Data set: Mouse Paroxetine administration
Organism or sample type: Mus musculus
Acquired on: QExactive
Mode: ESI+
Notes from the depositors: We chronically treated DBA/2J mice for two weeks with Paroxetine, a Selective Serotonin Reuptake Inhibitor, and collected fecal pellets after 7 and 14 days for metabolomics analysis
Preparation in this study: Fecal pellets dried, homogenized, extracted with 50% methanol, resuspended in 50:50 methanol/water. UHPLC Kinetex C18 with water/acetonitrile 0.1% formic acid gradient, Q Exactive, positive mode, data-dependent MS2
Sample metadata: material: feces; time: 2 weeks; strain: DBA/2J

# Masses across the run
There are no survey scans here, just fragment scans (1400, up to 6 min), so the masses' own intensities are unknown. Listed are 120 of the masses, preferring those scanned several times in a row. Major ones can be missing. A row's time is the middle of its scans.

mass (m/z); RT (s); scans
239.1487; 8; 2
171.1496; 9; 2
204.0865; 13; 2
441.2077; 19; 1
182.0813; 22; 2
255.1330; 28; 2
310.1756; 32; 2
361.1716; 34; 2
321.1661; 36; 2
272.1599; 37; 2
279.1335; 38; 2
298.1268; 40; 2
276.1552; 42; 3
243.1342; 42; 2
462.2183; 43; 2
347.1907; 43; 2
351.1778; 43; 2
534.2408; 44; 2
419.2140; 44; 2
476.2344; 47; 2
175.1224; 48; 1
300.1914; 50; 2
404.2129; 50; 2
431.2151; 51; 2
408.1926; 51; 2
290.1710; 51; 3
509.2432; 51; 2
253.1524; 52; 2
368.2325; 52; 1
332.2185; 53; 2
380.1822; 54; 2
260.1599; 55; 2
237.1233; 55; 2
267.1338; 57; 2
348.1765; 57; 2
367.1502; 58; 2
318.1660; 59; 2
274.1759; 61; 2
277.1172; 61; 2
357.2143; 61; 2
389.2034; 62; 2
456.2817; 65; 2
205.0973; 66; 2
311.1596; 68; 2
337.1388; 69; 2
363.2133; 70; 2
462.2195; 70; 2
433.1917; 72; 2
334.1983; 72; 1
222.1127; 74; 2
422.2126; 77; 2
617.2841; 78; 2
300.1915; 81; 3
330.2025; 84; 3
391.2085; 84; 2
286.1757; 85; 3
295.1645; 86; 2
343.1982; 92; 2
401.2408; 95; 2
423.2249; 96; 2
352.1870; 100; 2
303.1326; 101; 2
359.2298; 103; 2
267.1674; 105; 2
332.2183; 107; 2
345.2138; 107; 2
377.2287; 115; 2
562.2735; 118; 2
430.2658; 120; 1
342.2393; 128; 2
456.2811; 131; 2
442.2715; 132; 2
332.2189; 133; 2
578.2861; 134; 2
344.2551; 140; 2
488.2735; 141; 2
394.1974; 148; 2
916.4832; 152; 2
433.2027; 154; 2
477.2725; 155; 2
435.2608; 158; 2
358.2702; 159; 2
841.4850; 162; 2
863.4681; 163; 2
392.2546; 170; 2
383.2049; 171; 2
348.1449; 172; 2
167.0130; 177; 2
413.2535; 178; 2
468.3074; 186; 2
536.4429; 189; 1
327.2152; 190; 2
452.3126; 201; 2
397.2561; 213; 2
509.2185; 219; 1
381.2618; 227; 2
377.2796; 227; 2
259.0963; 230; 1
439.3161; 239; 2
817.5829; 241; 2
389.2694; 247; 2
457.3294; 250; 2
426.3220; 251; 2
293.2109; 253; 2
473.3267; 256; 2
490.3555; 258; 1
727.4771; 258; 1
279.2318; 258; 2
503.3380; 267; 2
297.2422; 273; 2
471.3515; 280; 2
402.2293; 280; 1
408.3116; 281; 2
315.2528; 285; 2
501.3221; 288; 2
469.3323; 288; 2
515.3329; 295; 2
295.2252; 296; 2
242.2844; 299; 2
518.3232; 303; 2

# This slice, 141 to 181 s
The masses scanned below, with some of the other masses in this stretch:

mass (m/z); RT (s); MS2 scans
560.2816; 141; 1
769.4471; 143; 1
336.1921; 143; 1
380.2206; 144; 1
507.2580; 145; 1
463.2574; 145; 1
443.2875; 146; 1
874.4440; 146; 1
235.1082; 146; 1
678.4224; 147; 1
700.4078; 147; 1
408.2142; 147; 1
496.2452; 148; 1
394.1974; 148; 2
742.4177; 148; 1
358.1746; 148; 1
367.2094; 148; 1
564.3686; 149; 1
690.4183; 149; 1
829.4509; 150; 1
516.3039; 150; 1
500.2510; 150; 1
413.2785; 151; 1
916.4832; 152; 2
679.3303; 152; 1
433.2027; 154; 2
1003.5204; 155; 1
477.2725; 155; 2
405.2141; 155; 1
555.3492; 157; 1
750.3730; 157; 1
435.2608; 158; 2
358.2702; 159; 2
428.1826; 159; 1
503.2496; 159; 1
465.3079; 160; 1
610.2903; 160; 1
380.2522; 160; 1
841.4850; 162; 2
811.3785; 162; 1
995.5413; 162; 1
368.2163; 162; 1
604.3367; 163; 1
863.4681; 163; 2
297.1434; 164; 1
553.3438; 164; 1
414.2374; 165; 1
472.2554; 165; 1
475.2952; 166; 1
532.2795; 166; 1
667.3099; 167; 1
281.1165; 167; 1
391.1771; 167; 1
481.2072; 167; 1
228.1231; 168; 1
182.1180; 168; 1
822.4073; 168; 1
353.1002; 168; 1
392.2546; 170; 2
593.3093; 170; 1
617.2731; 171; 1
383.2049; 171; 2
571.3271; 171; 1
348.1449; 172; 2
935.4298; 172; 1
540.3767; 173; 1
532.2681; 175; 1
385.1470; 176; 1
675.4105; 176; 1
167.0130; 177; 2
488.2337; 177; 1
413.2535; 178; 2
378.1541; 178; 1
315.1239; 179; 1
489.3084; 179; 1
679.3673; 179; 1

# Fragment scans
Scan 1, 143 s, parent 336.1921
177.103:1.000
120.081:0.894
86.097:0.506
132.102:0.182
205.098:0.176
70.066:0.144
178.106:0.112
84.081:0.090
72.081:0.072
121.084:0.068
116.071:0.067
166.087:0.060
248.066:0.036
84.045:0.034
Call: [M+H]+ of C17H25N3O4; a weak lead is Gly-Leu-Phe, CC(C)CC(NC(=O)CN)C(=O)NC(Cc1ccccc1)C(=O)O or something close to it.
Annotated peaks: m/z 205.098 C11H13N2O2+ | m/z 177.103 C10H13N2O+ | m/z 166.087 C9H12NO2+ | m/z 132.102 C6H14NO2+ | m/z 120.081 C8H10N+ | m/z 116.071 C5H10NO2+ | m/z 86.097 C5H12N+ | m/z 84.081 C5H10N+ | m/z 72.081 C4H10N+ | m/z 70.066 C4H8N+
Chance of each structure for C17H25N3O4 [M+H]+: Gly-Leu-Phe, CC(C)CC(NC(=O)CN)C(=O)NC(Cc1ccccc1)C(=O)O: 29% | Gly-Phe-Leu, CC(C)CC(NC(=O)C(Cc1ccccc1)NC(=O)CN)C(=O)O: 5% | Gly-Phe-Ile, CCC(C)C(NC(=O)C(Cc1ccccc1)NC(=O)CN)C(=O)O: 5% | Gly-Ile-Phe, CCC(C)C(NC(=O)CN)C(=O)NC(Cc1ccccc1)C(=O)O: 5% | none of these: 56%

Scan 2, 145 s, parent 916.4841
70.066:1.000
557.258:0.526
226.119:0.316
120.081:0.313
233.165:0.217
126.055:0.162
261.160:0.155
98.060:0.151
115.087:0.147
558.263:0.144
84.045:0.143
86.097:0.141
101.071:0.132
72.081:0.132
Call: Tentative composition C42H66N11O12+. Another ion of the same compound would help confirm this.
Annotated peaks: m/z 261.160 C15H21N2O2+ | m/z 233.165 C14H21N2O+ | m/z 226.119 C10H16N3O3+ | m/z 126.055 C6H8NO2+ | m/z 120.081 C8H10N+ | m/z 115.087 C5H11N2O+ | m/z 101.071 C4H9N2O+ | m/z 98.060 C5H8NO+ | m/z 86.097 C5H12N+ | m/z 84.045 C4H6NO+ | m/z 72.081 C4H10N+ | m/z 70.066 C4H8N+

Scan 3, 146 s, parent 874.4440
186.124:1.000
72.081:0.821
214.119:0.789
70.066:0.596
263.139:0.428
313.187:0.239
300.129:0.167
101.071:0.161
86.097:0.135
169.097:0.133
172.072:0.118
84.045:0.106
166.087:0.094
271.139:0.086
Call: Tentative composition C39H60N11O12+.
Annotated peaks: m/z 263.139 C14H19N2O3+ | m/z 214.119 C9H16N3O3+ | m/z 186.124 C8H16N3O2+ | m/z 172.072 C6H10N3O3+ | m/z 169.097 C8H13N2O2+ | m/z 166.087 C9H12NO2+ | m/z 101.071 C4H9N2O+ | m/z 86.097 C5H12N+ | m/z 84.045 C4H6NO+ | m/z 72.081 C4H10N+ | m/z 70.066 C4H8N+

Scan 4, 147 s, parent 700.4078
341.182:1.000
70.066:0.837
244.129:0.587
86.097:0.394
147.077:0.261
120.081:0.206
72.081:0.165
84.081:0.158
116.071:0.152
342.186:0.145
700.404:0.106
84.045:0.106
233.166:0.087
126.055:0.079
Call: Fragments with one fitting formula: 147.077 C5H11N2O3+, 120.081 C8H10N+, 116.071 C5H10NO2+, 86.097 C5H12N+, 84.081 C5H10N+, 84.045 C4H6NO+, 72.081 C4H10N+, 70.066 C4H8N+. Possible markers: 120.081 (phenylalanine immonium), 86.097 (leucine or isoleucine immonium), 84.081 (lysine or pipecolate immonium). No confident formula. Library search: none.

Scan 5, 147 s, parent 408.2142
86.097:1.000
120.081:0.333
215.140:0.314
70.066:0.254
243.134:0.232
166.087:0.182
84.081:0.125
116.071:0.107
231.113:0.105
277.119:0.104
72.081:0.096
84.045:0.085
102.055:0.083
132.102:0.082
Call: [M+H]+ of C20H29N3O6; a weak lead is Ile-Glu-Phe, CCC(C)C(N)C(=O)NC(CCC(=O)O)C(=O)NC(Cc1ccccc1)C(=O)O or something close to it.
Annotated peaks: m/z 277.119 C14H17N2O4+ | m/z 243.134 C11H19N2O4+ | m/z 231.113 C13H15N2O2+ | m/z 215.140 C10H19N2O3+ | m/z 166.087 C9H12NO2+ | m/z 132.102 C6H14NO2+ | m/z 120.081 C8H10N+ | m/z 116.071 C5H10NO2+ | m/z 102.055 C4H8NO2+ | m/z 86.097 C5H12N+ | m/z 84.081 C5H10N+ | m/z 84.045 C4H6NO+ | m/z 72.081 C4H10N+ | m/z 70.066 C4H8N+
Chance of each structure for C20H29N3O6 [M+H]+: Ile-Glu-Phe, CCC(C)C(N)C(=O)NC(CCC(=O)O)C(=O)NC(Cc1ccccc1)C(=O)O: 34% | Leu-Glu-Phe, CC(C)CC(N)C(=O)NC(CCC(=O)O)C(=O)NC(Cc1ccccc1)C(=O)O: 9% | Glu-Ile-Phe, CCC(C)C(NC(=O)C(N)CCC(=O)O)C(=O)NC(Cc1ccccc1)C(=O)O: 4% | none of these: 53%

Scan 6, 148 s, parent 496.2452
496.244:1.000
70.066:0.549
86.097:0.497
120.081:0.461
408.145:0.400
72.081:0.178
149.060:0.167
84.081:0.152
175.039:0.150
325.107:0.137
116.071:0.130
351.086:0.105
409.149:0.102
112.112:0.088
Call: Tentative composition C27H34N3O6+.
Annotated peaks: m/z 496.244 C27H34N3O6+ precursor | m/z 408.145 C23H22NO6+ | m/z 351.086 C20H15O6+ | m/z 325.107 C19H17O5+ | m/z 175.039 C10H7O3+ | m/z 149.060 C9H9O2+ | m/z 120.081 C8H10N+ | m/z 116.071 C5H10NO2+ | m/z 112.112 C7H14N+ | m/z 86.097 C5H12N+ | m/z 84.081 C5H10N+ | m/z 72.081 C4H10N+ | m/z 70.066 C4H8N+
Chance of each structure for C27H33N3O6 [M+H]+: COc1c2ccc(c1OC)Oc1cc(ccc1O)C=CC(=O)NCCCNCCCCNC(=O)C=C2: 9% | COc1cc2cc(OC)c1C=CC(=O)NCCCCNCCCNC(=O)C=Cc1ccc(O)c(c1)O2: 5% | COc1cc2ccc1Oc1cc(cc(OC)c1O)C=CC(=O)NCCCCNCCCNC(=O)C=C2 (in silico): 4% | none of these: 82%

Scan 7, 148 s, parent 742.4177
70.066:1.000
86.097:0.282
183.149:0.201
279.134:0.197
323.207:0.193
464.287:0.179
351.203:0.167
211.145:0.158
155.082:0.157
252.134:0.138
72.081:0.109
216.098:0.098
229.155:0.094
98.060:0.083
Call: Fragments with one fitting formula: 155.082 C7H11N2O2+, 98.060 C5H8NO+, 86.097 C5H12N+, 72.081 C4H10N+, 70.066 C4H8N+. Possible markers: 86.097 (leucine or isoleucine immonium), 70.066 (proline immonium). No confident formula. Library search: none.

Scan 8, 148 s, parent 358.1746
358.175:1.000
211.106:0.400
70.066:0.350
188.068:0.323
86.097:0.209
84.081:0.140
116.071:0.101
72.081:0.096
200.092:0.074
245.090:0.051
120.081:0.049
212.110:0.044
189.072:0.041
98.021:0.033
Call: Comes out with scan 1, and together they fit one molecule, C17H25N3O4, as [M+H]+ there and [M+Na]+ here. That would make the ion C17H25N3NaO4+.
Annotated peaks: m/z 358.175 C17H25N3NaO4+ precursor | m/z 245.090 C11H14N2NaO3+ | m/z 211.106 C8H16N2NaO3+ | m/z 200.092 C9H14NO4+ | m/z 188.068 C9H11NNaO2+ | m/z 120.081 C8H10N+ | m/z 116.071 C5H10NO2+ | m/z 98.021 C2H5NNaO2+ | m/z 86.097 C5H12N+ | m/z 84.081 C5H10N+ | m/z 72.081 C4H10N+ | m/z 70.066 C4H8N+

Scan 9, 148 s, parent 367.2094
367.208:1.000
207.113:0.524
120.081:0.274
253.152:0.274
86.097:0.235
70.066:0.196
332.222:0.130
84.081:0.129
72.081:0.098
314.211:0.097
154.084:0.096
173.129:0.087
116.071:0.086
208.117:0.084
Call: Fragments with one fitting formula: 120.081 C8H10N+, 116.071 C5H10NO2+, 86.097 C5H12N+, 84.081 C5H10N+, 72.081 C4H10N+, 70.066 C4H8N+. Possible markers: 120.081 (phenylalanine immonium), 86.097 (leucine or isoleucine immonium), 84.081 (lysine or pipecolate immonium). No confident formula. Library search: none.

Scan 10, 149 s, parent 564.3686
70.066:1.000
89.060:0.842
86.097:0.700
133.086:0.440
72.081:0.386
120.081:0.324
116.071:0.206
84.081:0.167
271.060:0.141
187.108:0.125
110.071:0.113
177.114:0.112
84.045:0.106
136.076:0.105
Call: Fragments with one fitting formula: 120.081 C8H10N+, 116.071 C5H10NO2+, 89.060 C4H9O2+, 86.097 C5H12N+, 84.081 C5H10N+, 84.045 C4H6NO+, 72.081 C4H10N+, 70.066 C4H8N+. Possible markers: 120.081 (phenylalanine immonium), 89.060 (polyethylene glycol unit), 86.097 (leucine or isoleucine immonium). No confident formula. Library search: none.

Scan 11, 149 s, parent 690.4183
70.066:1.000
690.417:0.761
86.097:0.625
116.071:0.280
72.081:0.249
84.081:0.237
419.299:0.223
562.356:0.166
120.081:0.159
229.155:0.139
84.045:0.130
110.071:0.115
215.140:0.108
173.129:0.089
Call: Likely formula C32H57N7O8 ([M+Na]+, ion C32H57N7NaO8+). Another ion of the same compound would help confirm this.
Annotated peaks: m/z 690.417 C32H57N7NaO8+ precursor | m/z 229.155 C11H21N2O3+ | m/z 215.140 C10H19N2O3+ | m/z 173.129 C8H17N2O2+ | m/z 120.081 C8H10N+ | m/z 116.071 C5H10NO2+ | m/z 110.071 C5H8N3+ | m/z 86.097 C5H12N+ | m/z 84.081 C5H10N+ | m/z 84.045 C4H6NO+ | m/z 72.081 C4H10N+ | m/z 70.066 C4H8N+

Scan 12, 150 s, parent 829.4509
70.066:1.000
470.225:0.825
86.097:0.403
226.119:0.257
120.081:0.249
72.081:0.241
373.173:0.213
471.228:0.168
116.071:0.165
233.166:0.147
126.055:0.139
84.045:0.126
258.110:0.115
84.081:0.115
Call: Fragments with one fitting formula: 120.081 C8H10N+, 116.071 C5H10NO2+, 86.097 C5H12N+, 84.081 C5H10N+, 84.045 C4H6NO+, 72.081 C4H10N+, 70.066 C4H8N+. Possible markers: 120.081 (phenylalanine immonium), 86.097 (leucine or isoleucine immonium), 70.066 (proline immonium). No confident formula. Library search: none.

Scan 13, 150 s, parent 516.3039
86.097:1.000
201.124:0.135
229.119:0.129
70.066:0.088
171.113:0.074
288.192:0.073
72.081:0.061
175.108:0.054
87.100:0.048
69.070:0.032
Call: Likely formula C23H41N5O8 ([M+H]+, ion C23H42N5O8+). This scan alone may not settle the call.
Annotated peaks: m/z 288.192 C13H26N3O4+ | m/z 229.119 C10H17N2O4+ | m/z 201.124 C9H17N2O3+ | m/z 175.108 C7H15N2O3+ | m/z 171.113 C8H15N2O2+ | m/z 86.097 C5H12N+ | m/z 72.081 C4H10N+ | m/z 70.066 C4H8N+

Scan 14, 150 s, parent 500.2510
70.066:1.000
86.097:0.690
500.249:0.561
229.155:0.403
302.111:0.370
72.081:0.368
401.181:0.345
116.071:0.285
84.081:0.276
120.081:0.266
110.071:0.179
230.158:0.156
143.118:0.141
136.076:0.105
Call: Tentative composition C23H35N5NaO6+. Another ion of the same compound would help confirm this.
Annotated peaks: m/z 500.249 C23H35N5NaO6+ precursor | m/z 229.155 C11H21N2O3+ | m/z 143.118 C7H15N2O+ | m/z 136.076 C8H10NO+ | m/z 120.081 C8H10N+ | m/z 116.071 C5H10NO2+ | m/z 110.071 C5H8N3+ | m/z 86.097 C5H12N+ | m/z 84.081 C5H10N+ | m/z 72.081 C4H10N+ | m/z 70.066 C4H8N+

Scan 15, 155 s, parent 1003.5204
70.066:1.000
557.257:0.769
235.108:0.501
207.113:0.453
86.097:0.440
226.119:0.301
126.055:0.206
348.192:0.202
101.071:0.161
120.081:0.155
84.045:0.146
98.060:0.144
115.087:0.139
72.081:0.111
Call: Fragments with one fitting formula: 120.081 C8H10N+, 115.087 C5H11N2O+, 101.071 C4H9N2O+, 86.097 C5H12N+, 84.045 C4H6NO+, 72.081 C4H10N+, 70.066 C4H8N+. Possible markers: 120.081 (phenylalanine immonium), 86.097 (leucine or isoleucine immonium), 70.066 (proline immonium). No confident formula. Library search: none.

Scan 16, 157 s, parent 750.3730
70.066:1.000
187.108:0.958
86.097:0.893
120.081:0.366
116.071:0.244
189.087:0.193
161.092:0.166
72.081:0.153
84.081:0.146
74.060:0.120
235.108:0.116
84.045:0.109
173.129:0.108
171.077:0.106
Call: Fragments with one fitting formula: 161.092 C6H13N2O3+, 120.081 C8H10N+, 116.071 C5H10NO2+, 86.097 C5H12N+, 84.081 C5H10N+, 84.045 C4H6NO+, 74.060 C3H8NO+, 72.081 C4H10N+, 70.066 C4H8N+. Possible markers: 120.081 (phenylalanine immonium), 86.097 (leucine or isoleucine immonium), 70.066 (proline immonium). No confident formula. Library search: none.

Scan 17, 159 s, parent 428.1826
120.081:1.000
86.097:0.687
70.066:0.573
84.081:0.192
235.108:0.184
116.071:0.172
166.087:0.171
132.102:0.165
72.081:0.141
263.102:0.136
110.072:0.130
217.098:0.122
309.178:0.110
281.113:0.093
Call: Fragments with one fitting formula: 132.102 C6H14NO2+, 120.081 C8H10N+, 116.071 C5H10NO2+, 86.097 C5H12N+, 84.081 C5H10N+, 72.081 C4H10N+, 70.066 C4H8N+. Possible markers: 120.081 (phenylalanine immonium), 86.097 (leucine or isoleucine immonium), 84.081 (lysine or pipecolate immonium). Ranked ion formulas (unconfirmed): C22H26N3O6+ 0.29. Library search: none.

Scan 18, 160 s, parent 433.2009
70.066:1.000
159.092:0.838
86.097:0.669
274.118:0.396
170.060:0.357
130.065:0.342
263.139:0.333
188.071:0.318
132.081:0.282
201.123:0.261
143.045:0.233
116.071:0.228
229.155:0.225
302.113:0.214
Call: Fragments with one fitting formula: 159.092 C10H11N2+, 143.045 C5H7N2O3+, 132.081 C9H10N+, 130.065 C9H8N+, 116.071 C5H10NO2+, 86.097 C5H12N+, 70.066 C4H8N+. Possible markers: 159.092 (tryptophan immonium), 130.065 (indole methylene), 86.097 (leucine or isoleucine immonium). Ranked ion formulas (unconfirmed): C19H33N2O7S+ 0.13. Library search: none.

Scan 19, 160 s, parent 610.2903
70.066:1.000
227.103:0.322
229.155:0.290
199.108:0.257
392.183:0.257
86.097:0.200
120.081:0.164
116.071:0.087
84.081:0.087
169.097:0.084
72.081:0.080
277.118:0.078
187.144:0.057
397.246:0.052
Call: Fragments with one fitting formula: 120.081 C8H10N+, 116.071 C5H10NO2+, 86.097 C5H12N+, 84.081 C5H10N+, 72.081 C4H10N+, 70.066 C4H8N+. Possible markers: 120.081 (phenylalanine immonium), 86.097 (leucine or isoleucine immonium), 70.066 (proline immonium). No confident formula. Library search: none.

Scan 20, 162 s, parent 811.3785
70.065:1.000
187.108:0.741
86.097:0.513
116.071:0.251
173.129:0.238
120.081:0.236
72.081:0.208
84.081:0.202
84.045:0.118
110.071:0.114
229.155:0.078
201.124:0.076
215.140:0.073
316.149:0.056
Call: Fragments with one fitting formula: 120.081 C8H10N+, 116.071 C5H10NO2+, 110.071 C5H8N3+, 86.097 C5H12N+, 84.081 C5H10N+, 84.045 C4H6NO+, 72.081 C4H10N+, 70.065 C4H8N+. Possible markers: 120.081 (phenylalanine immonium), 86.097 (leucine or isoleucine immonium), 84.081 (lysine or pipecolate immonium). No confident formula. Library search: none.

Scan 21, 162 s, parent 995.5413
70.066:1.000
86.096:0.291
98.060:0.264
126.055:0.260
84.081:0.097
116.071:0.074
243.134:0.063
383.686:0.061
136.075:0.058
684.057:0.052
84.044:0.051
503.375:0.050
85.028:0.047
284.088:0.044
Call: Fragments with one fitting formula: 116.071 C5H10NO2+, 86.096 C5H12N+, 84.081 C5H10N+, 84.044 C4H6NO+, 70.066 C4H8N+. Possible markers: 86.096 (leucine or isoleucine immonium), 70.066 (proline immonium). No confident formula. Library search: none.

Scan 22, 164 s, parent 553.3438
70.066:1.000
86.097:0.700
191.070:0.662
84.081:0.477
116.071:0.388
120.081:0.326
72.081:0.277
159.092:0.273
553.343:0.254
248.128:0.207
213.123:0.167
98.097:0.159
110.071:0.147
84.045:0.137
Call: Fragments with one fitting formula: 159.092 C10H11N2+, 120.081 C8H10N+, 116.071 C5H10NO2+, 110.071 C5H8N3+, 98.097 C6H12N+, 86.097 C5H12N+, 84.081 C5H10N+, 84.045 C4H6NO+, 72.081 C4H10N+, 70.066 C4H8N+. Possible markers: 159.092 (tryptophan immonium), 120.081 (phenylalanine immonium), 86.097 (leucine or isoleucine immonium). No confident formula. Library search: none.

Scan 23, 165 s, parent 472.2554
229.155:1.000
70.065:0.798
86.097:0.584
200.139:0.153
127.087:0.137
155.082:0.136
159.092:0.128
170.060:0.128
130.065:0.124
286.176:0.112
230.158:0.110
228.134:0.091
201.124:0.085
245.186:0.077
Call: Fragments with one fitting formula: 159.092 C10H11N2+, 130.065 C9H8N+, 86.097 C5H12N+, 70.065 C4H8N+. Possible markers: 86.097 (leucine or isoleucine immonium), 70.065 (proline immonium). Ranked ion formulas (unconfirmed): C24H34N5O5+ 0.35. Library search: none.

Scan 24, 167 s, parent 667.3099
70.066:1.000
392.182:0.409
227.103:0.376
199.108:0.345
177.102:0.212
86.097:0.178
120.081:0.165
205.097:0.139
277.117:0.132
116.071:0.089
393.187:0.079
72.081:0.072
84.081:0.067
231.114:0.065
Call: Tentative composition C33H43N6O9+. This spectrum alone may not be enough to confirm it.
Annotated peaks: m/z 392.182 C19H26N3O6+ | m/z 231.114 C13H15N2O2+ | m/z 205.097 C11H13N2O2+ | m/z 199.108 C9H15N2O3+ | m/z 177.102 C10H13N2O+ | m/z 120.081 C8H10N+ | m/z 116.071 C5H10NO2+ | m/z 86.097 C5H12N+ | m/z 84.081 C5H10N+ | m/z 72.081 C4H10N+ | m/z 70.066 C4H8N+

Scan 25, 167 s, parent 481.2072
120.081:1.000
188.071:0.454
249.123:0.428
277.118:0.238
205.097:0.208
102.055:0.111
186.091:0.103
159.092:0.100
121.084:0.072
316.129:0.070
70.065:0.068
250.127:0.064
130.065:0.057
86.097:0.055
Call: [M+H]+ of C25H28N4O6; a weak lead is NC(Cc1ccccc1)C(=O)NC(CCC(=O)O)C(=O)NC(Cc1c[nH]c2ccccc12)C(=O)O or something close to it.
Annotated peaks: m/z 316.129 C16H18N3O4+ | m/z 277.118 C14H17N2O4+ | m/z 249.123 C13H17N2O3+ | m/z 205.097 C11H13N2O2+ | m/z 188.071 C11H10NO2+ | m/z 186.091 C12H12NO+ | m/z 159.092 C10H11N2+ | m/z 130.065 C9H8N+ | m/z 120.081 C8H10N+ | m/z 102.055 C4H8NO2+ | m/z 86.097 C5H12N+ | m/z 70.065 C4H8N+
Chance of each structure for C25H28N4O6 [M+H]+: NC(Cc1ccccc1)C(=O)NC(CCC(=O)O)C(=O)NC(Cc1c[nH]c2ccccc12)C(=O)O: 40% | NC(CCC(=O)O)C(=O)NC(Cc1ccccc1)C(=O)NC(Cc1c[nH]c2ccccc12)C(=O)O: 6% | none of these: 54%

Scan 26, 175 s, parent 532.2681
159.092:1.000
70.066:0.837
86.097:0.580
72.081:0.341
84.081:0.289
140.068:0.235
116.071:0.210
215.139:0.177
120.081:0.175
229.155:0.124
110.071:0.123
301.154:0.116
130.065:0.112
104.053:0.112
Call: Fragments with one fitting formula: 159.092 C10H11N2+, 130.065 C9H8N+, 120.081 C8H10N+, 116.071 C5H10NO2+, 110.071 C5H8N3+, 86.097 C5H12N+, 84.081 C5H10N+, 72.081 C4H10N+, 70.066 C4H8N+. Possible markers: 159.092 (tryptophan immonium), 120.081 (phenylalanine immonium), 86.097 (leucine or isoleucine immonium). No confident formula. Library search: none.

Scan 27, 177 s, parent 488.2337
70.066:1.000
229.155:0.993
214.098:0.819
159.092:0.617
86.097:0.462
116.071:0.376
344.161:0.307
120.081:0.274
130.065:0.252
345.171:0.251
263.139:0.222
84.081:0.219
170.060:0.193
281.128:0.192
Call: Fragments with one fitting formula: 159.092 C10H11N2+, 130.065 C9H8N+, 120.081 C8H10N+, 116.071 C5H10NO2+, 86.097 C5H12N+, 84.081 C5H10N+, 70.066 C4H8N+. Possible markers: 159.092 (tryptophan immonium), 130.065 (indole methylene), 120.081 (phenylalanine immonium). No confident formula. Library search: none.

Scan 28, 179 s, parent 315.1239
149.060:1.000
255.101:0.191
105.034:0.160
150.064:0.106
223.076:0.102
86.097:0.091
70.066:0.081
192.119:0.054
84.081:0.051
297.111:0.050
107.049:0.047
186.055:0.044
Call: Likely Diethylene glycol dibenzoate, O=C(OCCOCCOC(=O)c1ccccc1)c1ccccc1 or a close isomer (C18H18O5, [M+H]+).
Annotated peaks: m/z 297.111 C18H17O4+ | m/z 255.101 C16H15O3+ | m/z 223.076 C15H11O2+ | m/z 149.060 C9H9O2+ | m/z 107.049 C7H7O+ | m/z 105.034 C7H5O+
Chance of each structure for C18H18O5 [M+H]+: Diethylene glycol dibenzoate, O=C(OCCOCCOC(=O)c1ccccc1)c1ccccc1: 49% | none of these: 51%

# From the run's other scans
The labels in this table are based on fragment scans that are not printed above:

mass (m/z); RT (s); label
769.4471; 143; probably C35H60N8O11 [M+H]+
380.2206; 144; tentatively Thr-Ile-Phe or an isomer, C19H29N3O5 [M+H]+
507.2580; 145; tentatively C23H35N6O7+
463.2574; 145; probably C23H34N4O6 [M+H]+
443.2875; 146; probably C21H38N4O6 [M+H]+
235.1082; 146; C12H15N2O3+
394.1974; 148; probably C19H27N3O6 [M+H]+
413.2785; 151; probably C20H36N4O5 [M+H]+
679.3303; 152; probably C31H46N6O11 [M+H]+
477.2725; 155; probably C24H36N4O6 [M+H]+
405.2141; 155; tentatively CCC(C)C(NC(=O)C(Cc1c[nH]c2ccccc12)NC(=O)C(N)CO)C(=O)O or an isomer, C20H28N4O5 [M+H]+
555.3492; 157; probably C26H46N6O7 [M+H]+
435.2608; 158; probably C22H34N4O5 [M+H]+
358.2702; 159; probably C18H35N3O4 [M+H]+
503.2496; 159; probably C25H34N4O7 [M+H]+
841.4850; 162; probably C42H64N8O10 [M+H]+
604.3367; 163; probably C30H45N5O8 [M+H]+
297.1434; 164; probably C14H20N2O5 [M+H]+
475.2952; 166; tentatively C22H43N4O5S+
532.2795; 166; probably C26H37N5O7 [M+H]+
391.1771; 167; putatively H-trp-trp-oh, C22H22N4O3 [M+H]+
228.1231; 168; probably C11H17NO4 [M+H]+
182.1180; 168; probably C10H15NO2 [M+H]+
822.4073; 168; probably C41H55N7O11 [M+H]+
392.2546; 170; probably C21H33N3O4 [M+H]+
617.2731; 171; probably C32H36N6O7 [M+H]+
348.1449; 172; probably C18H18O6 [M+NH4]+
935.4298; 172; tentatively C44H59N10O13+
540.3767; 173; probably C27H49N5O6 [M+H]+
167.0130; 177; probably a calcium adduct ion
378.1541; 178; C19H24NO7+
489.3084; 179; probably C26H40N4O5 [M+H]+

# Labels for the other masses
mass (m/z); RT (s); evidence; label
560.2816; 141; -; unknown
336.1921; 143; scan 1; tentatively Gly-Leu-Phe or an isomer, C17H25N3O4 [M+H]+
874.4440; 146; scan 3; tentatively C39H60N11O12+
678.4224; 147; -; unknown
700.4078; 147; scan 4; unknown
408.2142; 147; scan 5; tentatively Ile-Glu-Phe or an isomer, C20H29N3O6 [M+H]+
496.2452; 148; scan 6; tentatively C27H34N3O6+
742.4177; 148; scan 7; unknown
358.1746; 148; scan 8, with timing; probably [M+Na]+ of the molecule that gives 336.1921 (tentatively Gly-Leu-Phe or an isomer)
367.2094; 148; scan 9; unknown
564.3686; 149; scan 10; unknown
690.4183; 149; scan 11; probably C32H57N7O8 [M+Na]+
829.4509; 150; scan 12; unknown
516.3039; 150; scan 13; probably C23H41N5O8 [M+H]+
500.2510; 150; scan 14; tentatively C23H35N5NaO6+
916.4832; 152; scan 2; tentatively C42H66N11O12+
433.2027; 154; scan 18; unknown
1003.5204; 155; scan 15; unknown
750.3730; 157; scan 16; unknown
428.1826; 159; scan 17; unknown
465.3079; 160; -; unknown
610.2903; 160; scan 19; unknown
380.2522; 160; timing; probably [M+Na]+ of the molecule that gives 358.2702 (C18H35N3O4)
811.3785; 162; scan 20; unknown
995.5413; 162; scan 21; unknown
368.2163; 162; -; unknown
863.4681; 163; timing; probably [M+Na]+ of the molecule that gives 841.4850 (C42H64N8O10)
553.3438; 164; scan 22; unknown
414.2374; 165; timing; probably [M+Na]+ of the molecule that gives 392.2546 (C21H33N3O4)
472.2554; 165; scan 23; unknown
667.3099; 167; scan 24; tentatively C33H43N6O9+
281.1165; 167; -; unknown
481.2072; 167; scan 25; tentatively NC(Cc1ccccc1)C(=O)NC(CCC(=O)O)C(=O)NC(Cc1c[nH]c2ccccc12)C(=O)O or an isomer, C25H28N4O6 [M+H]+
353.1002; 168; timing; probably [M+Na]+ of the molecule that gives 348.1449 (C18H18O6)
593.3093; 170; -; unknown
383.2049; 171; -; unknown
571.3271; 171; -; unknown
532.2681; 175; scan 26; unknown
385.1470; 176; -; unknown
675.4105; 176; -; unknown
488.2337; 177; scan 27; unknown
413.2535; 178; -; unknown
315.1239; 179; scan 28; likely Diethylene glycol dibenzoate or an isomer, C18H18O5 [M+H]+, usually a lab contaminant
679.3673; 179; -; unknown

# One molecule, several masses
- At 143 s, 2 masses probably come from one molecule, tentatively Gly-Leu-Phe or an isomer (C17H25N3O4): 336.1921 [M+H]+ and 358.1746 [M+Na]+.
- At 159 s, 2 masses probably come from one molecule, C18H35N3O4: 358.2702 [M+H]+ and 380.2522 [M+Na]+.
- At 162 s, 2 masses probably come from one molecule, C42H64N8O10: 841.4850 [M+H]+ and 863.4681 [M+Na]+.
- At 170 s, 2 masses probably come from one molecule, C21H33N3O4: 392.2546 [M+H]+ and 414.2374 [M+Na]+.
- At 172 s, 2 masses probably come from one molecule, C18H18O6: 348.1449 [M+NH4]+ and 353.1002 [M+Na]+.